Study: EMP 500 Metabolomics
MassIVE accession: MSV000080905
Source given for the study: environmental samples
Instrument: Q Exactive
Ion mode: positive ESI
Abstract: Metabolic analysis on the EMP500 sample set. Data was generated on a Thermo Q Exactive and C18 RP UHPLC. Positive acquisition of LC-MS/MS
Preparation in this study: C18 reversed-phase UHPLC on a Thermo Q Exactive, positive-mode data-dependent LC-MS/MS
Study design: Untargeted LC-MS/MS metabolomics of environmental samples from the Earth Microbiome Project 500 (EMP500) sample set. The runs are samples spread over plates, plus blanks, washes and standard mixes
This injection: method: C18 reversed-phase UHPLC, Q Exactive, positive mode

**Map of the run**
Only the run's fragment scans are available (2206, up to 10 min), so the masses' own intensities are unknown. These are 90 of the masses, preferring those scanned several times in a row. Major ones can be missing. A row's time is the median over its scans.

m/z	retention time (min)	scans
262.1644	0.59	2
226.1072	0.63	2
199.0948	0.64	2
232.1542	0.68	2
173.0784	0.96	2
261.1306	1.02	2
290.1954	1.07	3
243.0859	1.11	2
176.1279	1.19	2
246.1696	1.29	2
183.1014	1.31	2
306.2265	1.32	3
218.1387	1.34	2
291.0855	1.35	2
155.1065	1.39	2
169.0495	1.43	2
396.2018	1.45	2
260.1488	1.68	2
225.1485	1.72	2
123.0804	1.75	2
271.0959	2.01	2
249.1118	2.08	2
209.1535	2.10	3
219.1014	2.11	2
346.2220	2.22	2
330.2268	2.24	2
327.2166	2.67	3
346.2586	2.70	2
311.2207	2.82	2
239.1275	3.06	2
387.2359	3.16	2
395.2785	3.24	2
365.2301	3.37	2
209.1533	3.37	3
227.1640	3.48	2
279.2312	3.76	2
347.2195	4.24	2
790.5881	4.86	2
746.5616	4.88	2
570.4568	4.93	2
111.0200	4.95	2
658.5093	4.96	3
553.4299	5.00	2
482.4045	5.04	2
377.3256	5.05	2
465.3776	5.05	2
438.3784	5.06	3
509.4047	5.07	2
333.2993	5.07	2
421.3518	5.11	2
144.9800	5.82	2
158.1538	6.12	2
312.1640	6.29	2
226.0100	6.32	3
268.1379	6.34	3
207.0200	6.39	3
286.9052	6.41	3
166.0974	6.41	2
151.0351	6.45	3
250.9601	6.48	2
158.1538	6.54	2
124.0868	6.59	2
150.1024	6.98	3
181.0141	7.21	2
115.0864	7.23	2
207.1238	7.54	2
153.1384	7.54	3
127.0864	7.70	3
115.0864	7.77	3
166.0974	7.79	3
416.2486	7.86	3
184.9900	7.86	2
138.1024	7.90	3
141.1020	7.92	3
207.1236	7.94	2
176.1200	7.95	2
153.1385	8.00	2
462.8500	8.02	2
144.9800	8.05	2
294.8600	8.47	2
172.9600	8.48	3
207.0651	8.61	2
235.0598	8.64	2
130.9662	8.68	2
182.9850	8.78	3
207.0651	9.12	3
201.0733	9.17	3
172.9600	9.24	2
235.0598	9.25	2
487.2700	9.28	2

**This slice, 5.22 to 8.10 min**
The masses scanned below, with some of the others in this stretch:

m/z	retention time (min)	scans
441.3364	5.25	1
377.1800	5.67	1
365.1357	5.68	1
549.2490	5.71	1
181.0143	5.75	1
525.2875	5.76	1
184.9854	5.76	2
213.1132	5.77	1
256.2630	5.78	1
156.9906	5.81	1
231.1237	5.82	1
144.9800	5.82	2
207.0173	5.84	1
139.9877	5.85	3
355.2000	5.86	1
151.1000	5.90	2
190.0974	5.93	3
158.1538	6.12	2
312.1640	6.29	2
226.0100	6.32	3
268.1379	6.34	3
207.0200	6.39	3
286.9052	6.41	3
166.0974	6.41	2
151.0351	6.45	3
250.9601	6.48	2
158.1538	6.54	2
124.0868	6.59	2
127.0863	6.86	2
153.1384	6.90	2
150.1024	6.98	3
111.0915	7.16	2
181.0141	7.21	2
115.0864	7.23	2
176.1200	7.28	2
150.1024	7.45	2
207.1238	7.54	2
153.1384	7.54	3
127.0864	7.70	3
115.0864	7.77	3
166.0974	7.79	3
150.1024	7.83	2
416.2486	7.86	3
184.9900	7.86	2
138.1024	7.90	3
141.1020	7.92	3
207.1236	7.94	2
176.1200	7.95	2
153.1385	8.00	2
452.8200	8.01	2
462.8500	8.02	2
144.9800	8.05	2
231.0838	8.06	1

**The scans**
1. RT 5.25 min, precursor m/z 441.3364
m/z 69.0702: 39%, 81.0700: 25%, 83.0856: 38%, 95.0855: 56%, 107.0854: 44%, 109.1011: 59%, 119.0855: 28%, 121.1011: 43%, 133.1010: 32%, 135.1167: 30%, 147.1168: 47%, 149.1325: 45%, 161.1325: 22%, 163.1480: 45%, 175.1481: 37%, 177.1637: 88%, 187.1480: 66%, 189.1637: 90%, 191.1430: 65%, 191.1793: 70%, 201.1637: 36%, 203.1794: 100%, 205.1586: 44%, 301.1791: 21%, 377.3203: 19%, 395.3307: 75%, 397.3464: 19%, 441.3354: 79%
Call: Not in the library, but it fragments like Ursolic acid (CC1CCC2(C(=O)O)CCC3(C)C(=CCC4C5(C)CCC(O)C(C)(C)C5CCC43C)C2C1C) offset by -16.0313 = -CH4. That gives C29H44O3 ([M+H]+). The link is tentative.
Fragment ions: m/z 69.0702 C5H9+ | m/z 81.0700 C6H9+ | m/z 83.0856 C6H11+ | m/z 95.0855 C7H11+ | m/z 107.0854 C8H11+ | m/z 109.1011 C8H13+ | m/z 119.0855 C9H11+ | m/z 121.1011 C9H13+ | m/z 133.1010 C10H13+ | m/z 135.1167 C10H15+ | m/z 147.1168 C11H15+ | m/z 149.1325 C11H17+ | m/z 161.1325 C12H17+ | m/z 163.1480 C12H19+ | m/z 175.1481 C13H19+ | m/z 177.1637 C13H21+ | m/z 187.1480 C14H19+ | m/z 189.1637 C14H21+ | m/z 191.1430 C13H19O+ | m/z 191.1793 C14H23+ | m/z 201.1637 C15H21+ | m/z 203.1794 C15H23+ | m/z 205.1586 C14H21O+ | m/z 377.3203 C28H41+ | m/z 395.3307 C28H43O+ | m/z 441.3354 precursor

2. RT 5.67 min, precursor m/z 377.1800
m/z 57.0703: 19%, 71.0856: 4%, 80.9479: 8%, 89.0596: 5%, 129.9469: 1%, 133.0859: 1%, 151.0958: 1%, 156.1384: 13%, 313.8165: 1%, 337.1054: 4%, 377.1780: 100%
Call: Fragments with one fitting formula: 156.1384 C9H18NO+, 133.0859 C6H13O3+, 89.0596 C4H9O2+, 71.0856 C5H11+, 57.0703 C4H9+.

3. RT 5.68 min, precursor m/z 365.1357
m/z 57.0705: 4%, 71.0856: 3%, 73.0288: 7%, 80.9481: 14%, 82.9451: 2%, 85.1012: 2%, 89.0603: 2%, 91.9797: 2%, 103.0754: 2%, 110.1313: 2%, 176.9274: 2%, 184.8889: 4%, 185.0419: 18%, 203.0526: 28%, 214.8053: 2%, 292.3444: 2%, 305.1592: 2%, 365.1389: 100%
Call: Fragments with one fitting formula: 103.0754 C5H11O2+, 89.0603 C4H9O2+, 85.1012 C6H13+, 73.0288 C3H5O2+, 71.0856 C5H11+, 57.0705 C4H9+.

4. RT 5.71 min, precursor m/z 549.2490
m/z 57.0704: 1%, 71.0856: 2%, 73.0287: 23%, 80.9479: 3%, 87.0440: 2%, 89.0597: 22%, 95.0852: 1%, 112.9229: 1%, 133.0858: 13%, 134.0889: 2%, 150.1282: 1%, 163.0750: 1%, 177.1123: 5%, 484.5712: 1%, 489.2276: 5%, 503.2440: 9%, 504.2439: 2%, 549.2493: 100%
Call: Likely formula C33H32N4O4 ([M+H]+, ion C33H33N4O4+). (p = 0.76). Likely class: Tetrapyrroles and derivatives. This scan alone may not settle the call.
Ranked candidates for C33H32N4O4 [M+H]+: C=Cc1c(C)c2cc3nc4c5c6nc(cc7[nH]c(cc1[nH]2)c(C)c7CC)C(C)=C6C(=O)OC5(O)C(=O)CCC4C3C, p=15% | C=Cc1c(C)c2cc3nc(c4c5[nH]c(cc6nc(cc1[nH]2)C(C)=C6CC)c(C)c5C(=O)OC4=O)C(CCC=O)C3C (in silico), p=6% | other, p=79%
Fragment ions: m/z 57.0704 C4H9+ | m/z 71.0856 C5H11+ | m/z 73.0287 C3H5O2+ | m/z 87.0440 C4H7O2+ | m/z 95.0852 C7H11+ | m/z 150.1282 C10H16N+ | m/z 163.0750 C10H11O2+ | m/z 489.2276 C31H29N4O2+ | m/z 503.2440 C32H31N4O2+ | m/z 549.2493 precursor

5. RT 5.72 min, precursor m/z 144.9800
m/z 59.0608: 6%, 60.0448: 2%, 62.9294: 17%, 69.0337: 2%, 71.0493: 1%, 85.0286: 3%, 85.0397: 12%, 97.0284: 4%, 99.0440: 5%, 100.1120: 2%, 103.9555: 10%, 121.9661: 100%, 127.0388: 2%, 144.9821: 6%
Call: Reads as inorganic or metal-containing ion. This scan alone may not settle the call. (p = 0.78)

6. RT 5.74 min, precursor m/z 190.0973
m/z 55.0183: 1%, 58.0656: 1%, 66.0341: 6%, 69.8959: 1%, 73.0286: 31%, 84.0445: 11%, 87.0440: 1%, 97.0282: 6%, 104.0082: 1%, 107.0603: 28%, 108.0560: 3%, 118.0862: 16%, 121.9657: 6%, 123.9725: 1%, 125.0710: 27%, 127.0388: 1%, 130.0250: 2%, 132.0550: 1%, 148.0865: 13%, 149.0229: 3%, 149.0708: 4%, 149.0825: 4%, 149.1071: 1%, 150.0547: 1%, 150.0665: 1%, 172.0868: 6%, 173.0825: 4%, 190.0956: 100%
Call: Losses from the precursor: H2O to 172.0868, C2H2O to 148.0865. Fragments with one fitting formula: 172.0868 C10H10N3+, 149.0825 C7H9N4+, 148.0865 C8H10N3+, 107.0603 C6H7N2+, 84.0445 C4H6NO+, 66.0341 C4H4N+.

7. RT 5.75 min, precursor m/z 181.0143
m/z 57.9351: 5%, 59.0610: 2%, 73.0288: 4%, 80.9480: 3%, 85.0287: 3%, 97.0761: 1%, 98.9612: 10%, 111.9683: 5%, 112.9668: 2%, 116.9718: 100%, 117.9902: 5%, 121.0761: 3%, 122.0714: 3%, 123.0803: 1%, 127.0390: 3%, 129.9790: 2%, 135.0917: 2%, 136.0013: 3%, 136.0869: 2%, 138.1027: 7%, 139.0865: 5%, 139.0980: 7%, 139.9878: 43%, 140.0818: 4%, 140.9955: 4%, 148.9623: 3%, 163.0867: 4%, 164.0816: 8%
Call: Probably not a sample metabolite as such: nickel adduct ion, NiC6H9N3+. (p = 0.54)

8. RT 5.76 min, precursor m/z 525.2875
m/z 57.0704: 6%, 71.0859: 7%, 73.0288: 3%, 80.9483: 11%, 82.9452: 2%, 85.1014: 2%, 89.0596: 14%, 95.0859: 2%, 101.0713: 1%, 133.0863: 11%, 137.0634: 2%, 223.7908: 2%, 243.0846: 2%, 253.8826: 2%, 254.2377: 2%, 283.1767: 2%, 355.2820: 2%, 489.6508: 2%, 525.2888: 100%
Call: Tentatively undecaethylene glycol, OCCOCCOCCOCCOCCOCCOCCOCCOCCOCCOCCO or a related isomer (C22H46O12, [M+Na]+). (p = 0.63).
Ranked candidates for C22H46O12 [M+Na]+: undecaethylene glycol, OCCOCCOCCOCCOCCOCCOCCOCCOCCOCCOCCO, p=47% | other, p=53%
Fragment ions: m/z 57.0704 C4H9+ | m/z 71.0859 C5H11+ | m/z 73.0288 C3H5O2+ | m/z 85.1014 C6H13+ | m/z 89.0596 C4H9O2+ | m/z 95.0859 C7H11+ | m/z 133.0863 C6H13O3+ | m/z 355.2820 C19H40NaO4+ | m/z 525.2888 precursor

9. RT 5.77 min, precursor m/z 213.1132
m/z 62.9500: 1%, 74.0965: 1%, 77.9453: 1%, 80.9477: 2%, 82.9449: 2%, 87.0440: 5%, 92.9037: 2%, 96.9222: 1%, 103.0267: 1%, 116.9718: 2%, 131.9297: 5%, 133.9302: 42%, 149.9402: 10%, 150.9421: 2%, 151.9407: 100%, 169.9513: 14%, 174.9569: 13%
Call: Reads as inorganic or metal-containing ion. (p = 0.80)

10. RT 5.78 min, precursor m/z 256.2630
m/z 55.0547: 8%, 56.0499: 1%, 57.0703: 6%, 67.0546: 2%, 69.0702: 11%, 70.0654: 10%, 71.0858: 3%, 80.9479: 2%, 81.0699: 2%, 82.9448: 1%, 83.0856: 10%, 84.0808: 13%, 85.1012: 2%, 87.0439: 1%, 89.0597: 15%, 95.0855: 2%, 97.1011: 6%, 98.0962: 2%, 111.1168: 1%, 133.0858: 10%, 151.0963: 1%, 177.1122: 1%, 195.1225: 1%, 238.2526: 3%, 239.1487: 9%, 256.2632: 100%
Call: Likely formula C16H33NO ([M+H]+, ion C16H34NO+). (p = 0.71).
Fragment ions: m/z 55.0547 C4H7+ | m/z 56.0499 C3H6N+ | m/z 57.0703 C4H9+ | m/z 67.0546 C5H7+ | m/z 69.0702 C5H9+ | m/z 70.0654 C4H8N+ | m/z 71.0858 C5H11+ | m/z 81.0699 C6H9+ | m/z 83.0856 C6H11+ | m/z 84.0808 C5H10N+ | m/z 85.1012 C6H13+ | m/z 95.0855 C7H11+ | m/z 97.1011 C7H13+ | m/z 98.0962 C6H12N+ | m/z 111.1168 C8H15+ | m/z 238.2526 C16H32N+ | m/z 256.2632 precursor

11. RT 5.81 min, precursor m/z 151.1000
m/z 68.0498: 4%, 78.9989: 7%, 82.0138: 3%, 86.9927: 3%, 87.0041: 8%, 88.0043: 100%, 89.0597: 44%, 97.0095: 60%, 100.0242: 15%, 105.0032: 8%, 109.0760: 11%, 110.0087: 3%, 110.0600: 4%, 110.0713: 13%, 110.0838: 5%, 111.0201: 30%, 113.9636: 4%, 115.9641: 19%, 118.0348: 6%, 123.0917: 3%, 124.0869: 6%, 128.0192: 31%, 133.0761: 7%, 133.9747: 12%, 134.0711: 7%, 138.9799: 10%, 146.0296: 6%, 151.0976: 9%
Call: Not annotated.

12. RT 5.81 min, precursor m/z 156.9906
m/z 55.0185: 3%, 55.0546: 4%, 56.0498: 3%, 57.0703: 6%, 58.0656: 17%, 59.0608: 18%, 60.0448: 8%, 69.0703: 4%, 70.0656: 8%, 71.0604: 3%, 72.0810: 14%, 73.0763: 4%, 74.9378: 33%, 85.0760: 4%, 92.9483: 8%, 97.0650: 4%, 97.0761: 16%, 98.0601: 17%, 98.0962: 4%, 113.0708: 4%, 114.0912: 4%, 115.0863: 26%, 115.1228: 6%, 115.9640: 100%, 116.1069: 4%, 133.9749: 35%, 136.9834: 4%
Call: No confident match or formula.

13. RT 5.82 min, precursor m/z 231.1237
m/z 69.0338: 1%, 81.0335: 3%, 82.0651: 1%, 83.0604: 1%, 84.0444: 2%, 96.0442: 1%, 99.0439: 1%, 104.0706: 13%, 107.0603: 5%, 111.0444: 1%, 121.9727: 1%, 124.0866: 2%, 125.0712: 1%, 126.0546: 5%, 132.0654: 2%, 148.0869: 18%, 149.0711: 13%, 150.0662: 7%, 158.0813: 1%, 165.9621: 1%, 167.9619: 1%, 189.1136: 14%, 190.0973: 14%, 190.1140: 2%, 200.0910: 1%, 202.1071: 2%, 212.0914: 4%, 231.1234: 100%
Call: Composition C12H15N4O+; not identified further. This scan alone may not settle the call. (p = 0.97).
Fragment ions: m/z 69.0338 C4H5O+ | m/z 81.0335 C5H5O+ | m/z 82.0651 C5H8N+ | m/z 83.0604 C4H7N2+ | m/z 84.0444 C4H6NO+ | m/z 96.0442 C5H6NO+ | m/z 107.0603 C6H7N2+ | m/z 124.0866 C6H10N3+ | m/z 125.0712 C6H9N2O+ | m/z 148.0869 C8H10N3+ | m/z 149.0711 C8H9N2O+ | m/z 150.0662 C7H8N3O+ | m/z 189.1136 C10H13N4+ | m/z 190.0973 C10H12N3O+ | m/z 231.1234 precursor

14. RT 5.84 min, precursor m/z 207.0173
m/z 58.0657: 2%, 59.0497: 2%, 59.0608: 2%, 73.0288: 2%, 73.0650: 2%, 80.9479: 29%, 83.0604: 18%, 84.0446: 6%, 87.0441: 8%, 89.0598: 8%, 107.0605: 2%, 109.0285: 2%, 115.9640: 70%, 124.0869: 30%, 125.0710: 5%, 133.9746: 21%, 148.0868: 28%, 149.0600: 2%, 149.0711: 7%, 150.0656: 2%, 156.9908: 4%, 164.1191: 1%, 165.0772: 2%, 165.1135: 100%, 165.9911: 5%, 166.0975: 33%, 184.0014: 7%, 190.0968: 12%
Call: Fragments with one fitting formula: 87.0441 C4H7O2+, 84.0446 C4H6NO+, 83.0604 C4H7N2+.

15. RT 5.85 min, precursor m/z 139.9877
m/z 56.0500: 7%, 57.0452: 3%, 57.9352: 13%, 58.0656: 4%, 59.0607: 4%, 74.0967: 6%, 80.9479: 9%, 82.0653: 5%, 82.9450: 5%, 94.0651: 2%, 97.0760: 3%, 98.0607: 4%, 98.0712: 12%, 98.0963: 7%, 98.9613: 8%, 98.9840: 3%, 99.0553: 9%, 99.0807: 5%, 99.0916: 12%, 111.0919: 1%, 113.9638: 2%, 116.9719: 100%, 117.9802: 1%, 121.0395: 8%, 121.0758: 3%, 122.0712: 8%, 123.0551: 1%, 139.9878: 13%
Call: Probably not a sample metabolite as such: nickel adduct ion, NiC4H6N2+. (p = 0.60)

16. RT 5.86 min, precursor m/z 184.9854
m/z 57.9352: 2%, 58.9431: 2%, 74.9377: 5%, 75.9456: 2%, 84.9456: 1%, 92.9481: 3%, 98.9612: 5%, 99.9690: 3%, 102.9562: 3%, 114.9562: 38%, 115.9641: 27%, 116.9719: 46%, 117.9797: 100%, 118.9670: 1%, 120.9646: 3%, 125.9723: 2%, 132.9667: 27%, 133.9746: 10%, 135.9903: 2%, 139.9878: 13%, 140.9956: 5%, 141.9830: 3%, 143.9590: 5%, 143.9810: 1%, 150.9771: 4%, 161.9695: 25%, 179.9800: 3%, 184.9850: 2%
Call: Reads as inorganic or metal-containing ion. (p = 0.80)

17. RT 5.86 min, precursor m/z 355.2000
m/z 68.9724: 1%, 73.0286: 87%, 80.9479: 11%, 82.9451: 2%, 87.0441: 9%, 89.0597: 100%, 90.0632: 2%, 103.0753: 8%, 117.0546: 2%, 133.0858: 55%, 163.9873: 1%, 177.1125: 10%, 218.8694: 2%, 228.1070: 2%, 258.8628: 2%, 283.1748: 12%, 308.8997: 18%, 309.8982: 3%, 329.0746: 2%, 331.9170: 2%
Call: Fragments with one fitting formula: 133.0858 C6H13O3+, 103.0753 C5H11O2+, 89.0597 C4H9O2+, 87.0441 C4H7O2+, 73.0286 C3H5O2+.

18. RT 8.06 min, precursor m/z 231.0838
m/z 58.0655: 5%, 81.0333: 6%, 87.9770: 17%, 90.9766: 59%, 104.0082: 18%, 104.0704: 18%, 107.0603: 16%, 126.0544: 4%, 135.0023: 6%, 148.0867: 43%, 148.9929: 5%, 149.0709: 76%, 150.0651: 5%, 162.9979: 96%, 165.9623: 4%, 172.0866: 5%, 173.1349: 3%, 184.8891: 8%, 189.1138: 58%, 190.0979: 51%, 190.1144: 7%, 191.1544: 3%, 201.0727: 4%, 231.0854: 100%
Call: Fragments with one fitting formula: 172.0866 C10H10N3+, 148.0867 C8H10N3+, 107.0603 C6H7N2+, 81.0333 C5H5O+.

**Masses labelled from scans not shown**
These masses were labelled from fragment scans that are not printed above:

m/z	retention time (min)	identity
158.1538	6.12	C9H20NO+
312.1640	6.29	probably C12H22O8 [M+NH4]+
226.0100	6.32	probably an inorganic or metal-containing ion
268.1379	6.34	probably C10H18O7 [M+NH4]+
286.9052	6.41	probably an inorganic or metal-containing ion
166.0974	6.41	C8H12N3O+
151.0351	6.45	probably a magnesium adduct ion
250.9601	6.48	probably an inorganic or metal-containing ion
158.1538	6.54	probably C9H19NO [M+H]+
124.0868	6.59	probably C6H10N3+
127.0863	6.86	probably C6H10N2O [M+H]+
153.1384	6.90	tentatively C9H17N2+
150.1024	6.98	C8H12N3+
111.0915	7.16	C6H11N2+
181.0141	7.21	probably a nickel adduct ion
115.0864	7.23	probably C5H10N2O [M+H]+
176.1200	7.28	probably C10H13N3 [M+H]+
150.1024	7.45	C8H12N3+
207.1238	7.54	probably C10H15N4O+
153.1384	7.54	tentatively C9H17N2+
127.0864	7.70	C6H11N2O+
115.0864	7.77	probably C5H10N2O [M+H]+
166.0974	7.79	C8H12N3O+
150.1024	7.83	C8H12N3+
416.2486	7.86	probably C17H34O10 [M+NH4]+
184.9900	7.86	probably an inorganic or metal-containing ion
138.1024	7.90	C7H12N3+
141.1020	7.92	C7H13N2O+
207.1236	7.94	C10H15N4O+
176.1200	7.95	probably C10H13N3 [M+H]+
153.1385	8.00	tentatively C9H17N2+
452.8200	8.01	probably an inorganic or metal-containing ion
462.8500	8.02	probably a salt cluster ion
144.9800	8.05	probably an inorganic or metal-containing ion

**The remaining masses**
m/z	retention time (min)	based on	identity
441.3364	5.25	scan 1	probably C29H44O3 [M+H]+
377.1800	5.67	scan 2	unlabelled
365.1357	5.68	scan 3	unlabelled
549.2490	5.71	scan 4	probably C33H32N4O4 [M+H]+
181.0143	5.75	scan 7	probably a nickel adduct ion
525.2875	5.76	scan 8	tentatively undecaethylene glycol or an isomer, C22H46O12 [M+Na]+, usually a lab contaminant
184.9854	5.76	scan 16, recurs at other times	probably an inorganic or metal-containing ion (perhaps background, or a peak's tail)
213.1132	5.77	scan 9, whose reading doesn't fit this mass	unlabelled
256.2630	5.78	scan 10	probably C16H33NO [M+H]+
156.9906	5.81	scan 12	unlabelled
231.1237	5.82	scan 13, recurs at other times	probably C12H15N4O+ (perhaps background, or a peak's tail)
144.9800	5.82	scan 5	probably an inorganic or metal-containing ion
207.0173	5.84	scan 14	unlabelled
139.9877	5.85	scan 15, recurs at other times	probably a nickel adduct ion (perhaps background, or a peak's tail)
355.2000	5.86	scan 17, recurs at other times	unlabelled (perhaps background, or a peak's tail)
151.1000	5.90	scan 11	unlabelled
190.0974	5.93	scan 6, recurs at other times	unlabelled (perhaps background, or a peak's tail)
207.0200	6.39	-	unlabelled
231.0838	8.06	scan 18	unlabelled